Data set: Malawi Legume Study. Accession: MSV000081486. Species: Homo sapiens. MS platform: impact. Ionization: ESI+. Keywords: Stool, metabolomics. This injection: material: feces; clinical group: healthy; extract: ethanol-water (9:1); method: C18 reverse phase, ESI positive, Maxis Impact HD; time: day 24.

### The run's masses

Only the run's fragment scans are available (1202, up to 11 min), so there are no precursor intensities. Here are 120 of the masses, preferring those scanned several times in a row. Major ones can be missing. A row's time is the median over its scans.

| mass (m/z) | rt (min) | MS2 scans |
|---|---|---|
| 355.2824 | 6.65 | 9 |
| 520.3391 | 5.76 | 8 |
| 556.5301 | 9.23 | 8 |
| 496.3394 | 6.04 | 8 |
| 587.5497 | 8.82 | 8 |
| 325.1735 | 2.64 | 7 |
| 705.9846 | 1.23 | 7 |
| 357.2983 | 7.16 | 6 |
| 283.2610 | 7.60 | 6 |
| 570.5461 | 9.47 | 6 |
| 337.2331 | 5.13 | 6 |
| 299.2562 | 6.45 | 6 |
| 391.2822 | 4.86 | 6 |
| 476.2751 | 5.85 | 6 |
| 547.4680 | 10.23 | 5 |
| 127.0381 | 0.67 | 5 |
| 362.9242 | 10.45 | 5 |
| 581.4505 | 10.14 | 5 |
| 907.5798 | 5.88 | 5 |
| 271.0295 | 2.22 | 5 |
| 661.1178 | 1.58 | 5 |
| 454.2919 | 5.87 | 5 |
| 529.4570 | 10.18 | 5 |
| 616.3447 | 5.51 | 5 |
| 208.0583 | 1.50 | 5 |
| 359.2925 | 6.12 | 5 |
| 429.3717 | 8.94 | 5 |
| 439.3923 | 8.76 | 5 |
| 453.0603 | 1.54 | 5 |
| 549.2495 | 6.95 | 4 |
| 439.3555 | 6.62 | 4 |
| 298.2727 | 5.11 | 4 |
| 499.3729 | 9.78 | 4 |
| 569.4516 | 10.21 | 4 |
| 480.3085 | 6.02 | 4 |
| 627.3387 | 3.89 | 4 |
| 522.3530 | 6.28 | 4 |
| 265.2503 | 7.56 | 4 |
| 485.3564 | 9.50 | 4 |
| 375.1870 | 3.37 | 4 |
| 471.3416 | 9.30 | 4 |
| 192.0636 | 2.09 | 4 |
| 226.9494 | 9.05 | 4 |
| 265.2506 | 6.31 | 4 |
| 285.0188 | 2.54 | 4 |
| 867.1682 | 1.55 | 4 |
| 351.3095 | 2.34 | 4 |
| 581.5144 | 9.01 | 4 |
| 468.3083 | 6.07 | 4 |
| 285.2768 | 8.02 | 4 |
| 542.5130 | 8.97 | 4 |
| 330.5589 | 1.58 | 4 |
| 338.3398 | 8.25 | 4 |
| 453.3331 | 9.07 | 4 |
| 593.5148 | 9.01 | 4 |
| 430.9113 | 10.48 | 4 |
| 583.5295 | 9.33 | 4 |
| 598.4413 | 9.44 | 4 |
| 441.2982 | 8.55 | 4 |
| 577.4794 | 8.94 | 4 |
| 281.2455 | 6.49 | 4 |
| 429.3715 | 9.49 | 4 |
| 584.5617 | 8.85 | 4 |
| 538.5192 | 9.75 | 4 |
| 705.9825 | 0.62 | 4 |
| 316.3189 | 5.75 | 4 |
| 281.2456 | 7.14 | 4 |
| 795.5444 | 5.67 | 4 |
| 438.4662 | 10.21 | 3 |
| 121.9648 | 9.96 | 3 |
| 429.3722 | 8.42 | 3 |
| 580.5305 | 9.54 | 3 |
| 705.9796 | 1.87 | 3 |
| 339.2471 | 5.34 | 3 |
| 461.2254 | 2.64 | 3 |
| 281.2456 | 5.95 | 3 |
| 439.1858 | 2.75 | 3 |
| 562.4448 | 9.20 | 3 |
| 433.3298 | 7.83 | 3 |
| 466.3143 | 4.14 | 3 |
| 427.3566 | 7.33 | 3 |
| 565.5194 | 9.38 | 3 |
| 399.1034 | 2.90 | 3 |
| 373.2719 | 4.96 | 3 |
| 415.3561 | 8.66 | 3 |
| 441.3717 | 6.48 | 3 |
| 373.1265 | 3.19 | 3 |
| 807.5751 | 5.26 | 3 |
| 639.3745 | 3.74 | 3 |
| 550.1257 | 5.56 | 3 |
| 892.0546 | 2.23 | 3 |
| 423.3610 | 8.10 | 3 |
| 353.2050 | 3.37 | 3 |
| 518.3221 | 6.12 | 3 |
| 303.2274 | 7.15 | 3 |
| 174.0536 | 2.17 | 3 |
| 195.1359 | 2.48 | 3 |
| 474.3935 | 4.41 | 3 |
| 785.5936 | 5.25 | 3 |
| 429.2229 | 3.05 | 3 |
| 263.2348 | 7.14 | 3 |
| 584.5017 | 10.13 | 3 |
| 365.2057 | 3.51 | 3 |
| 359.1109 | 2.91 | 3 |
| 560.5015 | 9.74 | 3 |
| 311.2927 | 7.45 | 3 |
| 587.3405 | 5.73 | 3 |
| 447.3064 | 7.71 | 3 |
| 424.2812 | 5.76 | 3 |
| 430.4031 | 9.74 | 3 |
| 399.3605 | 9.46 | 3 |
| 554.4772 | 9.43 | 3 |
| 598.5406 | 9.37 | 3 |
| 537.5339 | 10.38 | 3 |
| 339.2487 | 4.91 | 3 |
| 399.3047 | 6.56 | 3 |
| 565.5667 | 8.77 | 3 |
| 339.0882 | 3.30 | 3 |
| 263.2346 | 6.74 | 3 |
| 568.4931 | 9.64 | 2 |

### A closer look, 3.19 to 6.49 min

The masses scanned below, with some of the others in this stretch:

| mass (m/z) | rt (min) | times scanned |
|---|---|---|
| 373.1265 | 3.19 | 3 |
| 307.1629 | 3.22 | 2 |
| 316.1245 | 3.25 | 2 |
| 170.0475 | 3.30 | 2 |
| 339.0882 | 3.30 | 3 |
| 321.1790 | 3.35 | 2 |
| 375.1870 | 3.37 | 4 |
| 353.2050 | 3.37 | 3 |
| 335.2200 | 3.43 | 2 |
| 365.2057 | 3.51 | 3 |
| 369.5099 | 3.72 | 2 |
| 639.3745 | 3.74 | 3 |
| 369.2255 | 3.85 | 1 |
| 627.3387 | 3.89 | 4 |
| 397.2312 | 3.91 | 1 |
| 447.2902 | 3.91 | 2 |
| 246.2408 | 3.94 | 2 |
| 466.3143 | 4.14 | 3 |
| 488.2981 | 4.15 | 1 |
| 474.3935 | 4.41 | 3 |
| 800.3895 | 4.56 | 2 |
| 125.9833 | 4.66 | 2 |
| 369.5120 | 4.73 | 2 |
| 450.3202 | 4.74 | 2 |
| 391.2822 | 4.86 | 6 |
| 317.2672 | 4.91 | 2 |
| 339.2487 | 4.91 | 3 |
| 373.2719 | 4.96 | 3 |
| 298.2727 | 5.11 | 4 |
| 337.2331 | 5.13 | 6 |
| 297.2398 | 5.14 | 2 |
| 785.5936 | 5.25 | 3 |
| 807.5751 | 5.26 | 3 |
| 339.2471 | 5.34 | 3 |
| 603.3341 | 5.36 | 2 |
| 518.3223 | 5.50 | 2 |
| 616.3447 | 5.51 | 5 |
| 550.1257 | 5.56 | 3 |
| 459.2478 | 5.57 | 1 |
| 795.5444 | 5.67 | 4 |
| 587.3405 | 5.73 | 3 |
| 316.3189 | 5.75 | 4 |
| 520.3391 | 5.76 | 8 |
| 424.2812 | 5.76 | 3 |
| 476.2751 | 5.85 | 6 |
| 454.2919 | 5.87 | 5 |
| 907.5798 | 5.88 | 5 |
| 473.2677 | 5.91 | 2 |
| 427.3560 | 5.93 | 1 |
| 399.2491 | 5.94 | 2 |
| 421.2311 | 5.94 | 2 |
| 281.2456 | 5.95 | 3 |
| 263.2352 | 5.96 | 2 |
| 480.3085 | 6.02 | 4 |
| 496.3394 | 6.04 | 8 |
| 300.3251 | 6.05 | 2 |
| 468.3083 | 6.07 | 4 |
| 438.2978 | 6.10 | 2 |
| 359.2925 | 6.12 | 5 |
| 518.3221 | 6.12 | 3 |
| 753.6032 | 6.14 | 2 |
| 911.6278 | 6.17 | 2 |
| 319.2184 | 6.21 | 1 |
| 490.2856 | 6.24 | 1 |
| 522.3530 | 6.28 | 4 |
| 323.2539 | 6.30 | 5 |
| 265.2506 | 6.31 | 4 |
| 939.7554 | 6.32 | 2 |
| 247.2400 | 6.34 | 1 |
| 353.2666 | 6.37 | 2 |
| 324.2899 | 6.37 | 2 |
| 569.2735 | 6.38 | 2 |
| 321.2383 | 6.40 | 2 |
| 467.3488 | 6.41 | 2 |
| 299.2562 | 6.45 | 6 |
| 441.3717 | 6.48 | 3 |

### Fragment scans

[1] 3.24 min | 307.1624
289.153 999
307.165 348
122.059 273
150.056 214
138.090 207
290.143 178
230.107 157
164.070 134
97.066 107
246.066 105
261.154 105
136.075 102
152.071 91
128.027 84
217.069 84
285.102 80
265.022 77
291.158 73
Tentative composition C16H23N2O4+. Confidence 0.52.

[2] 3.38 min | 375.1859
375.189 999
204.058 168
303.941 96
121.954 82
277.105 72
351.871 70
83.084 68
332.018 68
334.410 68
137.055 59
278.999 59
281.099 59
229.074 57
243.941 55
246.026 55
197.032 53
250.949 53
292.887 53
Tentative composition C18H28N2NaO5+. Another ion of the same compound would help confirm this.

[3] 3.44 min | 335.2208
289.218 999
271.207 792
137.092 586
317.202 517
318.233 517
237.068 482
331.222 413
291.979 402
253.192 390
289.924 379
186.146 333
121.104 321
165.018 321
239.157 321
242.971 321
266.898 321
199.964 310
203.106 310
Tentative composition C20H31O4+. Some main peaks are unassigned, so the spectrum may be mixed.

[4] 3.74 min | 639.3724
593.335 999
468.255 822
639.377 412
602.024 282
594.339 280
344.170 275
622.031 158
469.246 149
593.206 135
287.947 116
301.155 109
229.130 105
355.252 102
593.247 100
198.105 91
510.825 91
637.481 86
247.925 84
Ion C35H51N4O7+, likely [M+H]+ of C35H50N4O7; structure open. Confidence 0.86. Likely class: Tetrapyrroles and derivatives. A better scan would help confirm this.

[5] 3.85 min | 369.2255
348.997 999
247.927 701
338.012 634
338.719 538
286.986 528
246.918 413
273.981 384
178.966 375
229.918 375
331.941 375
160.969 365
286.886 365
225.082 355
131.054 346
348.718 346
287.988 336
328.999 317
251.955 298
Tentative composition C18H34NaO6+. Another ion of the same compound would help confirm this. Some main peaks are unassigned, so the spectrum may be mixed.

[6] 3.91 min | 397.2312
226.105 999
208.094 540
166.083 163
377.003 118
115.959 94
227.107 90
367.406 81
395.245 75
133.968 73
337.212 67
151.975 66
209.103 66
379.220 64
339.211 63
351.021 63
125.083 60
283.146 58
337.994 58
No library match. Ranked ion formulas (unconfirmed): C20H33N2O6+ 0.36.

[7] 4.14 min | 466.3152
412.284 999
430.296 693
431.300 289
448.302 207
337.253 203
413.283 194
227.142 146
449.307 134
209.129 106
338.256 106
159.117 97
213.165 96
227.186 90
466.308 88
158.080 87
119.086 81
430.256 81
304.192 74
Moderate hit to glycocholic acid, CC(CCC(=O)NCC(=O)O)C1CCC2C3C(O)CC4CC(O)CCC4(C)C3CC(O)C12C; C26H43NO6 as [M+H]+. The formula is firmer than the structure. Belongs to Steroids and steroid derivatives.

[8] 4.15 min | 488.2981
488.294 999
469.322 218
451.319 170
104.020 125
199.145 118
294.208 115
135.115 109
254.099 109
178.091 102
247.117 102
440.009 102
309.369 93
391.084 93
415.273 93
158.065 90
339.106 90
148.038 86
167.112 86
Elutes with scan 7, and the two masses fit one molecule, C26H43NO6, as [M+H]+ there and [M+Na]+ here. That would make the ion C26H43NNaO6+.

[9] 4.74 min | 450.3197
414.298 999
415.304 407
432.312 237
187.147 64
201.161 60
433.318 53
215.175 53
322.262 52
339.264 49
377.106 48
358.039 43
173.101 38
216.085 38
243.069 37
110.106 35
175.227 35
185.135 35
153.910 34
[M+H]+ of C26H43NO5. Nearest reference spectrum Glycoursodeoxycholic acid, CC(CCC(=O)NCC(=O)O)C1CCC2C3C(O)CC4CC(O)CCC4(C)C3CCC12C; the fit is partial, so an isomer is as likely. Could also be Glycohyodeoxycholic acid (CC(CCC(=O)NCC(=O)O)C1CCC2C3CC(O)C4CC(O)CCC4(C)C3CCC12C). Belongs to Steroids and steroid derivatives.

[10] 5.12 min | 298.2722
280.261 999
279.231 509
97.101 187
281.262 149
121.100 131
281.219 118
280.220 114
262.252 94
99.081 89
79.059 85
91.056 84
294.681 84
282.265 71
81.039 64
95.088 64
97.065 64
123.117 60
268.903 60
Ion formula C18H36NO2+; adduct and structure open. Confidence 0.98.

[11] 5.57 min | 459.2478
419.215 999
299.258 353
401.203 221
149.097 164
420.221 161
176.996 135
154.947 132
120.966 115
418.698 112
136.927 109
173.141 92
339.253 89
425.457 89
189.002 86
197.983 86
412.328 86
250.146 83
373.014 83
Tentative composition C21H41NaO7P+. Another ion of the same compound would help confirm this. Confidence 0.76.

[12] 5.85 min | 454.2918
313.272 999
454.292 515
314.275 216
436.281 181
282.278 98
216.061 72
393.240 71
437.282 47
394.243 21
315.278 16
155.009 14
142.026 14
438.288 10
LPE 16:0, C21H44NO7P, [M+H]+; lysophosphatidylethanolamine by its class-specific fragments.

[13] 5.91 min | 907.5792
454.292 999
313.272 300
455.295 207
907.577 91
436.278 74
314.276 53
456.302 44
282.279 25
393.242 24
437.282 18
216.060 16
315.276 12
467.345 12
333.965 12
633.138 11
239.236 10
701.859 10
Appears at about the same time as scan 12, and the two masses fit one molecule, C21H44NO7P, as [M+H]+ there and [2M+H]+ here. That would make the ion C42H89N2O14P2+.

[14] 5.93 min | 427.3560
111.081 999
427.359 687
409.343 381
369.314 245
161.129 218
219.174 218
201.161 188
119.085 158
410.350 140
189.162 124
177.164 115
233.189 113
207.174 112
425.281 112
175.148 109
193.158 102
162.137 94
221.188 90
Tentative composition C29H47O2+. Confidence 0.81.

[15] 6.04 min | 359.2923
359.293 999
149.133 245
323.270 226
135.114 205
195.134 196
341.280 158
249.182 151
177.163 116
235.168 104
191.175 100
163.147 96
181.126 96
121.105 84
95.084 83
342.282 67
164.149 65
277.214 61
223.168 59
Ion formula C24H39O2+; adduct and structure open. Confidence 0.99.

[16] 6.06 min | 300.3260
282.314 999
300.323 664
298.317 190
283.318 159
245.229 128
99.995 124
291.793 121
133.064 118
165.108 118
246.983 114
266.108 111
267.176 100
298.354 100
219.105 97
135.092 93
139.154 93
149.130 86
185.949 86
Ion formula C19H42NO+; adduct and structure open. A better scan would help confirm this.

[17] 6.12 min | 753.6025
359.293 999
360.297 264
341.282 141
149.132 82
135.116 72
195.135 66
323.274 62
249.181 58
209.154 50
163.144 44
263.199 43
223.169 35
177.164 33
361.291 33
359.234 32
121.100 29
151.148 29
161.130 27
Ion formula C48H81O6+; adduct and structure open. Confidence 1.00. Likely class: Steroids and steroid derivatives.

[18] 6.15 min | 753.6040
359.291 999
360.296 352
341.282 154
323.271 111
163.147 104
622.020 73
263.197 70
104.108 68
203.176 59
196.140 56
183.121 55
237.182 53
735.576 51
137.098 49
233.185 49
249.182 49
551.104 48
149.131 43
Tentative composition C48H81O6+. Confidence 0.56.

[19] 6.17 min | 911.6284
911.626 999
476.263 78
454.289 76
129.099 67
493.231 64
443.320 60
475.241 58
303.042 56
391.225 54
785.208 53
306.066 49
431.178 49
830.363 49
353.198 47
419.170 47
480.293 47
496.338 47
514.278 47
Tentative composition C45H92NaO16+. Another ion of the same compound would help confirm this.

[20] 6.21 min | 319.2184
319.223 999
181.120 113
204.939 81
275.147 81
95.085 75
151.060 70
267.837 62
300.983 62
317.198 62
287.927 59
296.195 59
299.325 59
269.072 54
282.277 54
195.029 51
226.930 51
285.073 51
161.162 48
Tentative composition C18H32NaO3+. Another ion of the same compound would help confirm this.

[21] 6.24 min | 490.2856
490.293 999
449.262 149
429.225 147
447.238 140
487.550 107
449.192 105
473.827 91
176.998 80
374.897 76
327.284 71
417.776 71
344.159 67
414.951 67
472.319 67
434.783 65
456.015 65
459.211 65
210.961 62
Ion formula C22H46NNaO7P+; adduct and structure open. Another ion of the same compound would help confirm this.

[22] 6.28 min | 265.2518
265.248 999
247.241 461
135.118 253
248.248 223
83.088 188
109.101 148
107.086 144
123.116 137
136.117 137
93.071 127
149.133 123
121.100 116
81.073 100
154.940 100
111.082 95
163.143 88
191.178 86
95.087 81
Ion formula C18H33O+; adduct and structure open.

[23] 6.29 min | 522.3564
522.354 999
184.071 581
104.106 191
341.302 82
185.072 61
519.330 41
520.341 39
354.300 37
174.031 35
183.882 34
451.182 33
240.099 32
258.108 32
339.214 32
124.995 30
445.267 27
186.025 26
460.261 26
Tentative composition C26H53NO7P+. Confidence 0.90. Likely class: Glycerophospholipids.

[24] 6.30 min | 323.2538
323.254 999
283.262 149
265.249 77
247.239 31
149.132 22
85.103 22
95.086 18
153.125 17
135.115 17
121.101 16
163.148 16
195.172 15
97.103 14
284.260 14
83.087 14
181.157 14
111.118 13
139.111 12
Tentative composition C18H36NaO3+. Confidence 0.85.

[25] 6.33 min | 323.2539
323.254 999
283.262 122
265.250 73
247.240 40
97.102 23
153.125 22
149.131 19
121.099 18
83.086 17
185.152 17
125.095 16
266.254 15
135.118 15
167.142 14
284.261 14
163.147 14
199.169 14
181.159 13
Tentative composition C18H36NaO3+. Confidence 0.85.

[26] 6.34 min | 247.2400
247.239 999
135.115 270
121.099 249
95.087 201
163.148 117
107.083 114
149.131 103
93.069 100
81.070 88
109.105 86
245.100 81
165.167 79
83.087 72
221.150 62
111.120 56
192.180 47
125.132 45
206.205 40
Ion formula C18H31+; adduct and structure open. Confidence 1.00.

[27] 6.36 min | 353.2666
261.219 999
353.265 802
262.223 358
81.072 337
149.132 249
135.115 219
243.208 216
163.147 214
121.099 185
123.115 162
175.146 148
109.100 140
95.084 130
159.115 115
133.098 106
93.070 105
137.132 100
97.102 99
Ion C21H37O4+, likely [M+H]+ of C21H36O4; structure open. Confidence 0.96. Likely class: Fatty Acyls.

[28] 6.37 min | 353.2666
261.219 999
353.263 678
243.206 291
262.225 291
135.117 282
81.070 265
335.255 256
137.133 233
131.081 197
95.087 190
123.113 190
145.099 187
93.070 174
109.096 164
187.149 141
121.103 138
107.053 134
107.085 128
A weak lead: MG 18:3, C21H36O4, [M+H]+. Confidence 0.57.

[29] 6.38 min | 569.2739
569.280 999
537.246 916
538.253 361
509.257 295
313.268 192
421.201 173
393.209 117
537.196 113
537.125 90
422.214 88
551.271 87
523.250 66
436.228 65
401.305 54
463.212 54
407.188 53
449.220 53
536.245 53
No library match. No confident formula. Neutral losses: CH4O to 537.246, C2H4O2 to 509.257.

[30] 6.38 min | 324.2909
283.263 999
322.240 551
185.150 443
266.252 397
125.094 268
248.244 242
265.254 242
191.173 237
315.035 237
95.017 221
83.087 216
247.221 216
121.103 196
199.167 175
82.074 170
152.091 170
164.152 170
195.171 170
Ion formula C20H38NO2+; adduct and structure open. A better scan would help confirm this.

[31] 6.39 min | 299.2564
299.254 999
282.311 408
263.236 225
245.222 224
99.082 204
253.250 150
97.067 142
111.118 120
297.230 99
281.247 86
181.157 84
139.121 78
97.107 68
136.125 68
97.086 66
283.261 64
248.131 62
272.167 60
Tentative composition C18H35O3+.

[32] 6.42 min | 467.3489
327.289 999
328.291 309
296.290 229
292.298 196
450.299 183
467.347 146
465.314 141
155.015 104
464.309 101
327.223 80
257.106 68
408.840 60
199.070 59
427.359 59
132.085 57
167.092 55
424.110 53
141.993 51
Tentative composition C29H48NaO3+. Another ion of the same compound would help confirm this.

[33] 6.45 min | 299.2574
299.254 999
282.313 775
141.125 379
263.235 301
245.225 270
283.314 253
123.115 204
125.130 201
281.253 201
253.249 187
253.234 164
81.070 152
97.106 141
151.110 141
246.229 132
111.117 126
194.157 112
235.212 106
Ion formula C18H35O3+; adduct and structure open. A better scan would help confirm this.

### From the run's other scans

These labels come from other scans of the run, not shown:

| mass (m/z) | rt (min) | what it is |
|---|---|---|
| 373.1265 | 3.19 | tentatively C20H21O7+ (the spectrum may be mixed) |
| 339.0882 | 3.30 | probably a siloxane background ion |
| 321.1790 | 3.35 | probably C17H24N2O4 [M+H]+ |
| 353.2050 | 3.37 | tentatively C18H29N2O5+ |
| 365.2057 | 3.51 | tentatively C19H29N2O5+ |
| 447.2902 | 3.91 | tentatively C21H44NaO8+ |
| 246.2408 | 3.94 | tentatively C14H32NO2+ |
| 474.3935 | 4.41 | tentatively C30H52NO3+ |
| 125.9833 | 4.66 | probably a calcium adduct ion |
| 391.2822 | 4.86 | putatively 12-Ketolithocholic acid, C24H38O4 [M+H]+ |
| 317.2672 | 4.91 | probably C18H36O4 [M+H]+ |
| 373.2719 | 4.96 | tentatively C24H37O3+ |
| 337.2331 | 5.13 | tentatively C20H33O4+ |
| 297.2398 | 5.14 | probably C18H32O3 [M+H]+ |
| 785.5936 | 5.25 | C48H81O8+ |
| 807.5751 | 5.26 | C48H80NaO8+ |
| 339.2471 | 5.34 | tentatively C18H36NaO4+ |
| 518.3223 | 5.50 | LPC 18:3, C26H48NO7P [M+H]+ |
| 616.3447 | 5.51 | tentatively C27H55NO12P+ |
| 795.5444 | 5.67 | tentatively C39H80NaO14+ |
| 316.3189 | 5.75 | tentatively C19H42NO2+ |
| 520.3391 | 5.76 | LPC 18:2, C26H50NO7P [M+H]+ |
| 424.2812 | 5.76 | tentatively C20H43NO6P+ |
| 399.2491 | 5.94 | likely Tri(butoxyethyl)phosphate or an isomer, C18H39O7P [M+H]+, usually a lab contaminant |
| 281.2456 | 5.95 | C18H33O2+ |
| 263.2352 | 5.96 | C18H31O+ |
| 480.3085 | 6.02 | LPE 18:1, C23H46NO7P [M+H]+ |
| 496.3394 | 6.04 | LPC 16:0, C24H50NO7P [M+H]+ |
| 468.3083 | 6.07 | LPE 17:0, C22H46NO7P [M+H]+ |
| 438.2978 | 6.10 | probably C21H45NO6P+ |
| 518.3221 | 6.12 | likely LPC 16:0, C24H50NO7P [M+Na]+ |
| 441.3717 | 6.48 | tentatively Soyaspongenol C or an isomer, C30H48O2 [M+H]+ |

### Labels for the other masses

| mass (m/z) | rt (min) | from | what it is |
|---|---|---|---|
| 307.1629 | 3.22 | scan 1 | tentatively C16H23N2O4+ |
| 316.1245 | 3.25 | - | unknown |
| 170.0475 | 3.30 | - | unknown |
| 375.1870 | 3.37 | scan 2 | tentatively C18H28N2NaO5+ |
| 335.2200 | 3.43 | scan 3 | tentatively C20H31O4+ (the spectrum may be mixed) |
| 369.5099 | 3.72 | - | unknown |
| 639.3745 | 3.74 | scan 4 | probably C35H50N4O7 [M+H]+ |
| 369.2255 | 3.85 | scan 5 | tentatively C18H34NaO6+ (the spectrum may be mixed) |
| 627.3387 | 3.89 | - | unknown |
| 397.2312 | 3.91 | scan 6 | unknown |
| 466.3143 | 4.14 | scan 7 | tentatively glycocholic acid or an isomer, C26H43NO6 [M+H]+ |
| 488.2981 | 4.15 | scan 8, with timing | probably [M+Na]+ of the molecule that gives 466.3143 (tentatively glycocholic acid or an isomer) |
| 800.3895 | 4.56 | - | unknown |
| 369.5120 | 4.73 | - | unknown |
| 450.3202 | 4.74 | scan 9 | tentatively Glycoursodeoxycholic acid or an isomer, C26H43NO5 [M+H]+ |
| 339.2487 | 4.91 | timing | probably [M+Na]+ of the molecule that gives 317.2672 (C18H36O4) |
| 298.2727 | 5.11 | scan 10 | C18H36NO2+ |
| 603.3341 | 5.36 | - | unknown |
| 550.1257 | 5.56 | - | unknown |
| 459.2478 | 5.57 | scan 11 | tentatively C21H41NaO7P+ |
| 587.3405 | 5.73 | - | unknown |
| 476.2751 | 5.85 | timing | probably [M+Na]+ of the molecule that gives 454.2919 (LPE 16:0) |
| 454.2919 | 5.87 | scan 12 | LPE 16:0, C21H44NO7P [M+H]+ |
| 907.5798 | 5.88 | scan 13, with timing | probably [2M+H]+ of the molecule that gives 454.2919 (LPE 16:0) |
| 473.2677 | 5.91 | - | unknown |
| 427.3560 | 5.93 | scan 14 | tentatively C29H47O2+ |
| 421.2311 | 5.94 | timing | probably [M+Na]+ of the molecule that gives 399.2491 (likely Tri(butoxyethyl)phosphate or an isomer), usually a lab contaminant |
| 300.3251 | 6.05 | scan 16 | probably C19H42NO+ |
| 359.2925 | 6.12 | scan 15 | C24H39O2+ |
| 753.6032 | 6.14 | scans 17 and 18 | C48H81O6+ |
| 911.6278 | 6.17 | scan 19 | tentatively C45H92NaO16+ |
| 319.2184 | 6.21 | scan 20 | tentatively C18H32NaO3+ |
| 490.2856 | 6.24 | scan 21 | probably C22H46NNaO7P+ |
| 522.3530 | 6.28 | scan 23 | tentatively C26H53NO7P+ |
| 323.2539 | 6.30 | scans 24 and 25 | tentatively C18H36NaO3+ |
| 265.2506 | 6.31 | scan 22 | probably C18H33O+ |
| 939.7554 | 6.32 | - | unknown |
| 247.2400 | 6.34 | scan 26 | C18H31+ |
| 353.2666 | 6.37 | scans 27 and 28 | tentatively MG 18:3, C21H36O4 [M+H]+ |
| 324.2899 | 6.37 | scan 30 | probably C20H38NO2+ |
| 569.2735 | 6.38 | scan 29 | unknown |
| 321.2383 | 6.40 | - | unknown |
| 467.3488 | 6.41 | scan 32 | tentatively C29H48NaO3+ |
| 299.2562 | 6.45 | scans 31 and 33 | tentatively C18H35O3+ |

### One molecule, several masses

- At 4.14 min, 2 masses probably come from one molecule, tentatively glycocholic acid or an isomer (C26H43NO6): 466.3143 [M+H]+ and 488.2981 [M+Na]+.
- At 4.91 min, 2 masses probably come from one molecule, C18H36O4: 317.2672 [M+H]+ and 339.2487 [M+Na]+.
- At 5.87 min, 3 masses probably come from one molecule, LPE 16:0 (C21H44NO7P): 454.2919 [M+H]+, 476.2751 [M+Na]+ and 907.5798 [2M+H]+.
- At 5.94 min, 2 masses probably come from one molecule, likely Tri(butoxyethyl)phosphate or an isomer (C18H39O7P), usually a lab contaminant: 399.2491 [M+H]+ and 421.2311 [M+Na]+.